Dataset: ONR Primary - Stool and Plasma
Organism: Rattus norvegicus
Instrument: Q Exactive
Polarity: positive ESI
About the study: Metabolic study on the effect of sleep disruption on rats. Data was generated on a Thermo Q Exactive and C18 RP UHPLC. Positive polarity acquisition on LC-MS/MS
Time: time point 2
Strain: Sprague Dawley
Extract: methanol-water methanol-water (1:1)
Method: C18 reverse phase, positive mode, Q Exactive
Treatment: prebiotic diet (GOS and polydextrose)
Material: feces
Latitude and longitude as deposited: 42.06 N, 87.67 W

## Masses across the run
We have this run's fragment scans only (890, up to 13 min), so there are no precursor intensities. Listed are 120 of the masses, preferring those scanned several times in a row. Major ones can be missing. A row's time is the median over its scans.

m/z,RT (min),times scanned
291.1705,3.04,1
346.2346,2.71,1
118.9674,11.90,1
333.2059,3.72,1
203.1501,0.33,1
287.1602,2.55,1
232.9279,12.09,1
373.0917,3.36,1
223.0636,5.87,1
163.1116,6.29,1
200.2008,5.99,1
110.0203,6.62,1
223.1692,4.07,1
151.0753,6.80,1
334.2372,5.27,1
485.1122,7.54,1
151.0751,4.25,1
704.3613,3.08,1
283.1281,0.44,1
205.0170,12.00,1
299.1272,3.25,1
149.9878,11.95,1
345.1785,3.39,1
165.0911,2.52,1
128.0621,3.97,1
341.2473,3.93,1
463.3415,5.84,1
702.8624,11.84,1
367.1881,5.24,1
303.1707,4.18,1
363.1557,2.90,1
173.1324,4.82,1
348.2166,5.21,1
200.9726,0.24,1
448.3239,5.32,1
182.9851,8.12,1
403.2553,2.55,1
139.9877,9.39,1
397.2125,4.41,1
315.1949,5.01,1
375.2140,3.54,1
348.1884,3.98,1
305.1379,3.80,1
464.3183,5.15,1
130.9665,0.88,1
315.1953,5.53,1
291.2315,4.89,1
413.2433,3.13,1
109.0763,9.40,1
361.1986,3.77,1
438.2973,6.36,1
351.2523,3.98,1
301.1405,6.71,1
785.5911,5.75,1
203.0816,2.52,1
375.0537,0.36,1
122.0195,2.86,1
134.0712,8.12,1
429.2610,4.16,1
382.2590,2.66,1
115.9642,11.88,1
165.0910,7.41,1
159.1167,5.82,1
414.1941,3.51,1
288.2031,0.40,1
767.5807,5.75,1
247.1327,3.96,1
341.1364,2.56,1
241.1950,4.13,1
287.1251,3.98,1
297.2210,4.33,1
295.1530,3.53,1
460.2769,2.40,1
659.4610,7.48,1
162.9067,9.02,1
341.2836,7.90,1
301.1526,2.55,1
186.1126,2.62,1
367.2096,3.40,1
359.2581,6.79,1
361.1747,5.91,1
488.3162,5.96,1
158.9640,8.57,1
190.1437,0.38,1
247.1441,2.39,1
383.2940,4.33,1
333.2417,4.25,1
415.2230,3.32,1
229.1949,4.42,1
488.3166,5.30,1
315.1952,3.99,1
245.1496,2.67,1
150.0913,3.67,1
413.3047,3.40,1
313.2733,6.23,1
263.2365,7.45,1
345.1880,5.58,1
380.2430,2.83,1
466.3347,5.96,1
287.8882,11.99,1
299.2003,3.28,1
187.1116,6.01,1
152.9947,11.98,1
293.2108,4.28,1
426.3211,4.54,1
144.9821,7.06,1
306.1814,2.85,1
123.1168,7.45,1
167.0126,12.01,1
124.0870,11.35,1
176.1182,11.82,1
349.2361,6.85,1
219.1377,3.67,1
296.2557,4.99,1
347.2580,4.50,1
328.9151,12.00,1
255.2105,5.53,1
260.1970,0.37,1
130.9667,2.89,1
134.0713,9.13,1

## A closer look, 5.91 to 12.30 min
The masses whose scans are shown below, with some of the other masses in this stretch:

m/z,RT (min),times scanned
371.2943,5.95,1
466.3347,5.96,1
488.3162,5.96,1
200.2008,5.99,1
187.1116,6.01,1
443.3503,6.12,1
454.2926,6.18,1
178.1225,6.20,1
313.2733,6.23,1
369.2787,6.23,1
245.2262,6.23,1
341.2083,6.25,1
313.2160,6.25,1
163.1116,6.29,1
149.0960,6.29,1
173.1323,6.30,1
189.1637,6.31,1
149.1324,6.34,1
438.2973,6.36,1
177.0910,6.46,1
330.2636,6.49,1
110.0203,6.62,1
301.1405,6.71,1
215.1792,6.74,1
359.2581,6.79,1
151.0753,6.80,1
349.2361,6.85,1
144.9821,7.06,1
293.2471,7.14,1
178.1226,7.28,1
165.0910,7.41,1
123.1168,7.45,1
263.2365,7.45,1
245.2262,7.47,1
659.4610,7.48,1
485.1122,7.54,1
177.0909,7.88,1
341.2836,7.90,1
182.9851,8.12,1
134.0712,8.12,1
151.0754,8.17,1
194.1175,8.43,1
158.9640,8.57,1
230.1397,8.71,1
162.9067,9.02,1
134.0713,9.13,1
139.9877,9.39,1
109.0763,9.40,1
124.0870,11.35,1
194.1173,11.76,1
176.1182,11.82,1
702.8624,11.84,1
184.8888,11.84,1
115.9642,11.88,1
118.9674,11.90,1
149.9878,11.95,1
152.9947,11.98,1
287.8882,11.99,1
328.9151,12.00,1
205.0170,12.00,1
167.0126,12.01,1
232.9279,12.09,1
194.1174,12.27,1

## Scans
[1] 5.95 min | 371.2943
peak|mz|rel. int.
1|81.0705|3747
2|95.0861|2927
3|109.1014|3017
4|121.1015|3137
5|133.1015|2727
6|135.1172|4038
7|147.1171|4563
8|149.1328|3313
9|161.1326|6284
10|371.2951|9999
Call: Composition C25H39O2+; not identified further. Confidence 1.00. Likely class: Steroids and steroid derivatives.
Assigned peaks:
- 371.2951 = precursor
- 161.1326 = C12H17+
- 149.1328 = C11H17+
- 147.1171 = C11H15+
- 135.1172 = C10H15+
- 133.1015 = C10H13+
- 121.1015 = C9H13+
- 109.1014 = C8H13+
- 95.0861 = C7H11+
- 81.0705 = C6H9+

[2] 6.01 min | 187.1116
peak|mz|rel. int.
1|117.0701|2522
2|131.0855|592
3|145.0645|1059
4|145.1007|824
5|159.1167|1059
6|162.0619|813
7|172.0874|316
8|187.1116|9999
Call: Composition C13H15O+; not identified further. Confidence 1.00.
Assigned peaks:
- 187.1116 = precursor
- 159.1167 = C12H15+ loss of CO
- 145.1007 = C11H13+ loss of C2H2O
- 145.0645 = C10H9O+ loss of C3H6
- 131.0855 = C10H11+ loss of C3H4O
- 117.0701 = C9H9+ loss of C4H6O

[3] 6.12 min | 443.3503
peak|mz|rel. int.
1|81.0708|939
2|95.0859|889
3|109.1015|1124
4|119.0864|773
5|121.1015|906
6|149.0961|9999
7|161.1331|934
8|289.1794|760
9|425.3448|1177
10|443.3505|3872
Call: Composition C29H47O3+; not identified further. Confidence 1.00.
Candidates for C29H46O3 [M+H]+, with the chance of each:
- 0.35 7-Oxocholesteryl acetate, CC(=O)OC1CCC2(C)C(=CC(=O)C3C2CCC2(C)C(C(C)CCCC(C)C)CCC32)C1
- 0.04 CC(C)=CCCC(C)=CCCC(C)=CCCC(C)(O)CCc1c(C)c(O)c(C)c(C)c1O
- 0.03 4beta-methylzymosterol-4alpha-carboxylate, CC(C)=CCCC(C)C1CCC2C3=C(CCC21C)C1(C)CCC(O)C(C)(C(=O)O)C1CC3
- 0.58 other
Assigned peaks:
- 443.3505 = precursor
- 289.1794 = C18H25O3+
- 161.1331 = C12H17+
- 149.0961 = C10H13O+
- 121.1015 = C9H13+
- 119.0864 = C9H11+
- 109.1015 = C8H13+
- 95.0859 = C7H11+
- 81.0708 = C6H9+

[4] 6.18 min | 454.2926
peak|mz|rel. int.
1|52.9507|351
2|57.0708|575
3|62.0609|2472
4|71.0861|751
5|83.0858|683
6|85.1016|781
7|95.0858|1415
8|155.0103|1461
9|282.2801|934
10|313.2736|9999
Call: Lipid: LPE 16:0 (C21H44NO7P, [M+H]+).
Assigned peaks:
- 313.2736 = C19H37O3+
- 282.2801 = C18H36NO+
- 155.0103 = C3H8O5P+
- 95.0858 = C7H11+
- 85.1016 = C6H13+
- 83.0858 = C6H11+
- 71.0861 = C5H11+
- 62.0609 = C2H8NO+
- 57.0708 = C4H9+

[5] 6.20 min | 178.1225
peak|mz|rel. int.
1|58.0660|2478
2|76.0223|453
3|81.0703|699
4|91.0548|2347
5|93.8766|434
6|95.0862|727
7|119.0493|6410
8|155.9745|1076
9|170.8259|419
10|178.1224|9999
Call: Composition C11H16NO+; not identified further. Confidence 1.00.
Candidates for C11H16NO [M]+, with the chance of each:
- 0.34 (3-formylphenyl)methyl-trimethylazanium, C[N+](C)(C)Cc1cccc(C=O)c1
- 0.27 (2-formylphenyl)methyl-trimethylazanium, C[N+](C)(C)Cc1ccccc1C=O
- 0.16 trimethyl(phenacyl)azanium, C[N+](C)(C)CC(=O)c1ccccc1
- 0.04 (4-formylphenyl)methyl-trimethylazanium, C[N+](C)(C)Cc1ccc(C=O)cc1
- 0.19 other
Assigned peaks:
- 178.1224 = precursor
- 119.0493 = C8H7O+ loss of C3H9N
- 95.0862 = C7H11+ loss of C4H5NO
- 91.0548 = C7H7+ loss of C4H9NO
- 81.0703 = C6H9+ loss of C5H7NO
- 58.0660 = C3H8N+

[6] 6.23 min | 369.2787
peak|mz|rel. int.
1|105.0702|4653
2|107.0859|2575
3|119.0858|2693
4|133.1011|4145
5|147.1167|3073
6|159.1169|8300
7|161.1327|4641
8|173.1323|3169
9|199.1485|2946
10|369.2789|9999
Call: Composition C25H37O2+; not identified further. Confidence 1.00. Likely class: Steroids and steroid derivatives.
Assigned peaks:
- 369.2789 = precursor
- 199.1485 = C15H19+
- 173.1323 = C13H17+
- 161.1327 = C12H17+
- 159.1169 = C12H15+
- 147.1167 = C11H15+
- 133.1011 = C10H13+
- 119.0858 = C9H11+
- 107.0859 = C8H11+
- 105.0702 = C8H9+

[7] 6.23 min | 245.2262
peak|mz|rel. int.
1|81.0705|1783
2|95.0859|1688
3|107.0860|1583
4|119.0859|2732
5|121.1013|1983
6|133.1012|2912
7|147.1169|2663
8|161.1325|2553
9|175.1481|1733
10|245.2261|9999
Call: Composition C18H29+; not identified further. Confidence 1.00.
Assigned peaks:
- 245.2261 = precursor
- 175.1481 = C13H19+ loss of C5H10
- 161.1325 = C12H17+ loss of C6H12
- 147.1169 = C11H15+ loss of C7H14
- 133.1012 = C10H13+
- 121.1013 = C9H13+
- 119.0859 = C9H11+
- 107.0860 = C8H11+
- 95.0859 = C7H11+
- 81.0705 = C6H9+

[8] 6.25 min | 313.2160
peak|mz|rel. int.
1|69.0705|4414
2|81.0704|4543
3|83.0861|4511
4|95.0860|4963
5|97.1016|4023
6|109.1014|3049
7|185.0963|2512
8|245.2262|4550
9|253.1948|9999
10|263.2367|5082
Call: Composition C21H29O2+; not identified further. Confidence 0.99.
Assigned peaks:
- 253.1948 = C19H25+ loss of C2H4O2
- 185.0963 = C13H13O+
- 109.1014 = C8H13+
- 97.1016 = C7H13+
- 95.0860 = C7H11+
- 83.0861 = C6H11+
- 81.0704 = C6H9+
- 69.0705 = C5H9+

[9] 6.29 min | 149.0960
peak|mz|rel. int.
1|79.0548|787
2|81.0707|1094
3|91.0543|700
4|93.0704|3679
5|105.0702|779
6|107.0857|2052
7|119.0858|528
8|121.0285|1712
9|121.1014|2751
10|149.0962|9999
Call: Composition C10H13O+; not identified further. Confidence 1.00.
Assigned peaks:
- 149.0962 = precursor
- 121.1014 = C9H13+ loss of CO
- 119.0858 = C9H11+ loss of CH2O
- 107.0857 = C8H11+ loss of C2H2O
- 105.0702 = C8H9+ loss of C2H4O
- 93.0704 = C7H9+ loss of C3H4O
- 91.0543 = C7H7+ loss of C3H6O
- 81.0707 = C6H9+ loss of C4H4O
- 79.0548 = C6H7+ loss of C4H6O

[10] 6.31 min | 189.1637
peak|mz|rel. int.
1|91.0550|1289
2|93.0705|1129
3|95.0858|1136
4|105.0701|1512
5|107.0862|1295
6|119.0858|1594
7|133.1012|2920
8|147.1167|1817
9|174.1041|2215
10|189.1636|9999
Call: Composition C14H21+; not identified further. Confidence 1.00.
Assigned peaks:
- 189.1636 = precursor
- 147.1167 = C11H15+ loss of C3H6
- 133.1012 = C10H13+ loss of C4H8
- 119.0858 = C9H11+ loss of C5H10
- 107.0862 = C8H11+ loss of C6H10
- 105.0701 = C8H9+ loss of C6H12
- 95.0858 = C7H11+ loss of C7H10
- 93.0705 = C7H9+ loss of C7H12
- 91.0550 = C7H7+ loss of C7H14

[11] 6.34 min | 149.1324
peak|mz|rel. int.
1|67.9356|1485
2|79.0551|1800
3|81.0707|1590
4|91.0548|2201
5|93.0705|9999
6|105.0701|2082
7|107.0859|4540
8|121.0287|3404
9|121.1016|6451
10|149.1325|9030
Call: Composition C11H17+; not identified further. Confidence 1.00.
Assigned peaks:
- 149.1325 = precursor
- 121.1016 = C9H13+ loss of C2H4
- 107.0859 = C8H11+ loss of C3H6
- 105.0701 = C8H9+ loss of C3H8
- 93.0705 = C7H9+ loss of C4H8
- 91.0548 = C7H7+ loss of C4H10
- 81.0707 = C6H9+ loss of C5H8
- 79.0551 = C6H7+ loss of C5H10

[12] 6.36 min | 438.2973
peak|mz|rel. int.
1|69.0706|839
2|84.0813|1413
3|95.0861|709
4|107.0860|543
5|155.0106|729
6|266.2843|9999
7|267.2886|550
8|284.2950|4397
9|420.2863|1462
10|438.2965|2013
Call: [M+H]+ of C21H44NO6P. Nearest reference: LPE O-16:1; the fit is partial. Compound class: ether lysophosphatidylethanolamine.
Assigned peaks:
- 438.2965 = precursor
- 284.2950 = C18H38NO+
- 266.2843 = C18H36N+
- 155.0106 = C3H8O5P+
- 95.0861 = C7H11+
- 84.0813 = C5H10N+

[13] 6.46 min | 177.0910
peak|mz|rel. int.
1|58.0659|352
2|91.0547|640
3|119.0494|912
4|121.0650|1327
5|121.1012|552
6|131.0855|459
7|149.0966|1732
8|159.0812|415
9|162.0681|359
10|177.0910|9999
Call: Composition C11H13O2+; not identified further. Confidence 1.00.
Assigned peaks:
- 177.0910 = precursor
- 162.0681 = C10H10O2+•
- 159.0812 = C11H11O+ loss of H2O
- 149.0966 = C10H13O+ loss of CO
- 131.0855 = C10H11+ loss of CH2O2
- 121.1012 = C9H13+ loss of C2O2
- 121.0650 = C8H9O+ loss of C3H4O
- 119.0494 = C8H7O+ loss of C3H6O
- 91.0547 = C7H7+ loss of C4H6O2

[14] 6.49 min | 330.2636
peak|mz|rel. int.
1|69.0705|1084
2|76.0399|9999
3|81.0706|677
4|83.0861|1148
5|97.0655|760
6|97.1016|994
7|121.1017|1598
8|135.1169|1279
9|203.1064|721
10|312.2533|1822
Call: C18H35NO4, seen as [M+H]+. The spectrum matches 3-hydroxyhexadecanoyl glycine, CCCCCCCCCCCCCC(O)CC(=O)NCC(=O)O (MSI level 2). The spectrum does not place double bonds or branches. Class: Organic acids and derivatives / Carboxylic acids and derivatives.
Assigned peaks:
- 312.2533 = C18H34NO3+ loss of H2O
- 135.1169 = C10H15+
- 121.1017 = C9H13+
- 97.1016 = C7H13+
- 97.0655 = C6H9O+
- 83.0861 = C6H11+
- 81.0706 = C6H9+
- 76.0399 = C2H6NO2+
- 69.0705 = C5H9+

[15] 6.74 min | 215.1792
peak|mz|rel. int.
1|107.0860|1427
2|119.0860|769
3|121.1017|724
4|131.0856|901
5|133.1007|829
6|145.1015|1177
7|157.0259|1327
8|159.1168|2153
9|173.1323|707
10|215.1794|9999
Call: Composition C16H23+; not identified further. Confidence 1.00.
Assigned peaks:
- 215.1794 = precursor
- 173.1323 = C13H17+ loss of C3H6
- 159.1168 = C12H15+ loss of C4H8
- 145.1015 = C11H13+ loss of C5H10
- 133.1007 = C10H13+ loss of C6H10
- 131.0856 = C10H11+ loss of C6H12
- 121.1017 = C9H13+ loss of C7H10
- 119.0860 = C9H11+ loss of C7H12
- 107.0860 = C8H11+

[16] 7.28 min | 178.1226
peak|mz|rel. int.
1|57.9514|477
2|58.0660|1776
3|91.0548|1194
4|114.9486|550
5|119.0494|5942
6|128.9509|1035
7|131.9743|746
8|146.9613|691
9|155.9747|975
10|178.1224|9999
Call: Composition C11H16NO+; not identified further. Confidence 1.00.
Candidates for C11H16NO [M]+, with the chance of each:
- 0.28 (2-formylphenyl)methyl-trimethylazanium, C[N+](C)(C)Cc1ccccc1C=O
- 0.17 trimethyl(phenacyl)azanium, C[N+](C)(C)CC(=O)c1ccccc1
- 0.11 (3-formylphenyl)methyl-trimethylazanium, C[N+](C)(C)Cc1cccc(C=O)c1
- 0.07 (4-formylphenyl)methyl-trimethylazanium, C[N+](C)(C)Cc1ccc(C=O)cc1
- 0.37 other
Assigned peaks:
- 178.1224 = precursor
- 119.0494 = C8H7O+ loss of C3H9N
- 91.0548 = C7H7+ loss of C4H9NO
- 58.0660 = C3H8N+

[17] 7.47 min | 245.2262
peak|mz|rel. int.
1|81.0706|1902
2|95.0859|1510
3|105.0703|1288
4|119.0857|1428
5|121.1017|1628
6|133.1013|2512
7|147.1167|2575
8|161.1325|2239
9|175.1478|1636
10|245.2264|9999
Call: Composition C18H29+; not identified further. Confidence 1.00.
Assigned peaks:
- 245.2264 = precursor
- 175.1478 = C13H19+ loss of C5H10
- 161.1325 = C12H17+ loss of C6H12
- 147.1167 = C11H15+ loss of C7H14
- 133.1013 = C10H13+
- 121.1017 = C9H13+
- 119.0857 = C9H11+
- 105.0703 = C8H9+
- 95.0859 = C7H11+
- 81.0706 = C6H9+

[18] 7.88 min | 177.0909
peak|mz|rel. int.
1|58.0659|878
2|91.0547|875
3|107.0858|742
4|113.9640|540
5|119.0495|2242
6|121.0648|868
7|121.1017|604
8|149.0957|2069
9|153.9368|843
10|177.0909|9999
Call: Composition C11H13O2+; not identified further. Confidence 1.00.
Assigned peaks:
- 177.0909 = precursor
- 149.0957 = C10H13O+ loss of CO
- 121.1017 = C9H13+ loss of C2O2
- 121.0648 = C8H9O+ loss of C3H4O
- 119.0495 = C8H7O+ loss of C3H6O
- 107.0858 = C8H11+ loss of C3H2O2
- 91.0547 = C7H7+ loss of C4H6O2

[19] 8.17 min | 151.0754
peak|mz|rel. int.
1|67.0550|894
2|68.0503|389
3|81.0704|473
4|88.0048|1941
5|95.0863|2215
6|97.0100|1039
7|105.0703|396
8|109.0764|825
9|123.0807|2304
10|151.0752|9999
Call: Composition C9H11O2+; not identified further. Confidence 0.99.
Assigned peaks:
- 151.0752 = precursor
- 123.0807 = C8H11O+ loss of CO
- 105.0703 = C8H9+ loss of CH2O2
- 95.0863 = C7H11+ loss of C2O2
- 81.0704 = C6H9+ loss of C3H2O2
- 67.0550 = C5H7+ loss of C4H4O2

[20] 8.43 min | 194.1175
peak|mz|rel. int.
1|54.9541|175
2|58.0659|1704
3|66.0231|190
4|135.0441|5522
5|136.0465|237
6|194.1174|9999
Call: Ion C11H16NO2+, likely [M+H]+ of C11H15NO2; structure open. Confidence 0.91.
Candidates for C11H15NO2 [M+H]+, with the chance of each:
- 0.11 1,3-Benzodioxolylbutanamine, CCC(N)Cc1ccc2c(c1)OCO2
- 0.04 3-[[ethyl(methyl)amino]methyl]benzoic acid, CCN(C)Cc1cccc(C(=O)O)c1
- 0.03 CNC(C)Cc1cccc(C(=O)O)c1 (in silico)
- 0.82 other
Assigned peaks:
- 194.1174 = precursor
- 135.0441 = C8H7O2+ loss of C3H9N
- 58.0659 = C3H8N+

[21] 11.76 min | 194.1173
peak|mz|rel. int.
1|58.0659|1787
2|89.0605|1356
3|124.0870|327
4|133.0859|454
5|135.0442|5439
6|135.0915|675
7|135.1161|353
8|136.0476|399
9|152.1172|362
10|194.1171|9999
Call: Composition C11H16NO2+; not identified further. Confidence 1.00.
Candidates for C11H16NO2 [M]+, with the chance of each:
- 0.41 (4-carboxyphenyl)methyl-trimethylazanium, C[N+](C)(C)Cc1ccc(C(=O)O)cc1
- 0.59 other
Assigned peaks:
- 194.1171 = precursor
- 135.1161 = C10H15+ loss of CHNO2
- 135.0442 = C8H7O2+ loss of C3H9N
- 58.0659 = C3H8N+

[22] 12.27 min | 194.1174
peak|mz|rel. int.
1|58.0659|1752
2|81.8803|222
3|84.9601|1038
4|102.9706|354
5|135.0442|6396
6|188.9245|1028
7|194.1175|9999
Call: Composition C11H16NO2+; not identified further. Confidence 1.00.
Candidates for C11H16NO2 [M]+, with the chance of each:
- 0.41 (4-carboxyphenyl)methyl-trimethylazanium, C[N+](C)(C)Cc1ccc(C(=O)O)cc1
- 0.05 (3-carboxyphenyl)methyl-trimethylazanium, C[N+](C)(C)Cc1cccc(C(=O)O)c1
- 0.54 other
Assigned peaks:
- 194.1175 = precursor
- 135.0442 = C8H7O2+ loss of C3H9N
- 58.0659 = C3H8N+

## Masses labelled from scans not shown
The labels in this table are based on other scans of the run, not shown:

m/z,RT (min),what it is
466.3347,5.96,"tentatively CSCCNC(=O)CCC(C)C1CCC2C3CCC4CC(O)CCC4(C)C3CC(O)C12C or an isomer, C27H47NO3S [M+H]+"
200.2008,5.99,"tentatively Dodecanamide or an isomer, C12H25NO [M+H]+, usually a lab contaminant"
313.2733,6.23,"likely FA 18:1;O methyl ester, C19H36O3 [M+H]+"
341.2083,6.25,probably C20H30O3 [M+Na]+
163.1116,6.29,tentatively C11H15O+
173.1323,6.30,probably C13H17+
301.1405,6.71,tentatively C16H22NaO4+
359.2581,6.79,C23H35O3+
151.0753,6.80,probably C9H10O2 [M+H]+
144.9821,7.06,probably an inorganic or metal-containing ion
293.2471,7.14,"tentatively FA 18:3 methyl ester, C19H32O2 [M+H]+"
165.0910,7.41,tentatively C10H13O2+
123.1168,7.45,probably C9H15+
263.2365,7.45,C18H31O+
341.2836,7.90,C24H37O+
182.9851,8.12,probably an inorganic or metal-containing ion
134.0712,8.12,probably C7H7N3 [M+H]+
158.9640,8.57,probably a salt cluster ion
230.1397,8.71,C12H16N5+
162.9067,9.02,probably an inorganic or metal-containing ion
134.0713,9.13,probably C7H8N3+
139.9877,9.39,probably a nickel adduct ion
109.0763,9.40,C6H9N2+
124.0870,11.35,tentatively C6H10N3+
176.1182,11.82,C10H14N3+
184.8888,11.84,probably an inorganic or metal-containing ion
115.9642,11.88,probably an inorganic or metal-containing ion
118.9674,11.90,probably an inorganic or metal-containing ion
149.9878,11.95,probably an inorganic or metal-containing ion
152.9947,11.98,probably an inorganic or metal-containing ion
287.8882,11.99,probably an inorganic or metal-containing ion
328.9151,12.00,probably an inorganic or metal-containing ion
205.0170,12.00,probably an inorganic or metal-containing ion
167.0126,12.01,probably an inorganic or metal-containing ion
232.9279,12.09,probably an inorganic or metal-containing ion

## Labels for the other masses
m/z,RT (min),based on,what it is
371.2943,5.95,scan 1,C25H39O2+
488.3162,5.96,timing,probably [M+Na]+ of the molecule that gives 466.3347 (C27H47NO3S)
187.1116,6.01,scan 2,C13H15O+
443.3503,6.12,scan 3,C29H47O3+
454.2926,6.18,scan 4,"LPE 16:0, C21H44NO7P [M+H]+"
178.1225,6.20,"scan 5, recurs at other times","C11H16NO+ (perhaps background, or a peak's tail)"
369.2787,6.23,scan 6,C25H37O2+
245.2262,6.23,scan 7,C18H29+
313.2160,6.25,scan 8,C21H29O2+
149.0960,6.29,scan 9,C10H13O+
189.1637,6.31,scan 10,C14H21+
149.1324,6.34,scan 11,C11H17+
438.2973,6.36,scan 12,"tentatively LPE O-16:1 or an isomer, C21H44NO6P [M+H]+"
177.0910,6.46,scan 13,C11H13O2+
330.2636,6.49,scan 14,"putatively 3-hydroxyhexadecanoyl glycine or an isomer, C18H35NO4 [M+H]+"
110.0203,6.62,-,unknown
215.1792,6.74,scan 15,C16H23+
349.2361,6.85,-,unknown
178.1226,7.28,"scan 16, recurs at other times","C11H16NO+ (perhaps background, or a peak's tail)"
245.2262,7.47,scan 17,C18H29+
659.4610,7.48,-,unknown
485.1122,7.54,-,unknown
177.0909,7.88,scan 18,C11H13O2+
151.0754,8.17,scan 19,C9H11O2+
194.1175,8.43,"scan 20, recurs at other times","probably C11H15NO2 [M+H]+ (perhaps background, or a peak's tail)"
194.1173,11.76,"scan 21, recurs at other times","C11H16NO2+ (perhaps background, or a peak's tail)"
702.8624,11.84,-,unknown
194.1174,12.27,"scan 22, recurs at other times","C11H16NO2+ (perhaps background, or a peak's tail)"

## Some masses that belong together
- At 5.96 min, 2 masses probably come from one molecule, tentatively CSCCNC(=O)CCC(C)C1CCC2C3CCC4CC(O)CCC4(C)C3CC(O)C12C or an isomer (C27H47NO3S): 466.3347 [M+H]+ and 488.3162 [M+Na]+.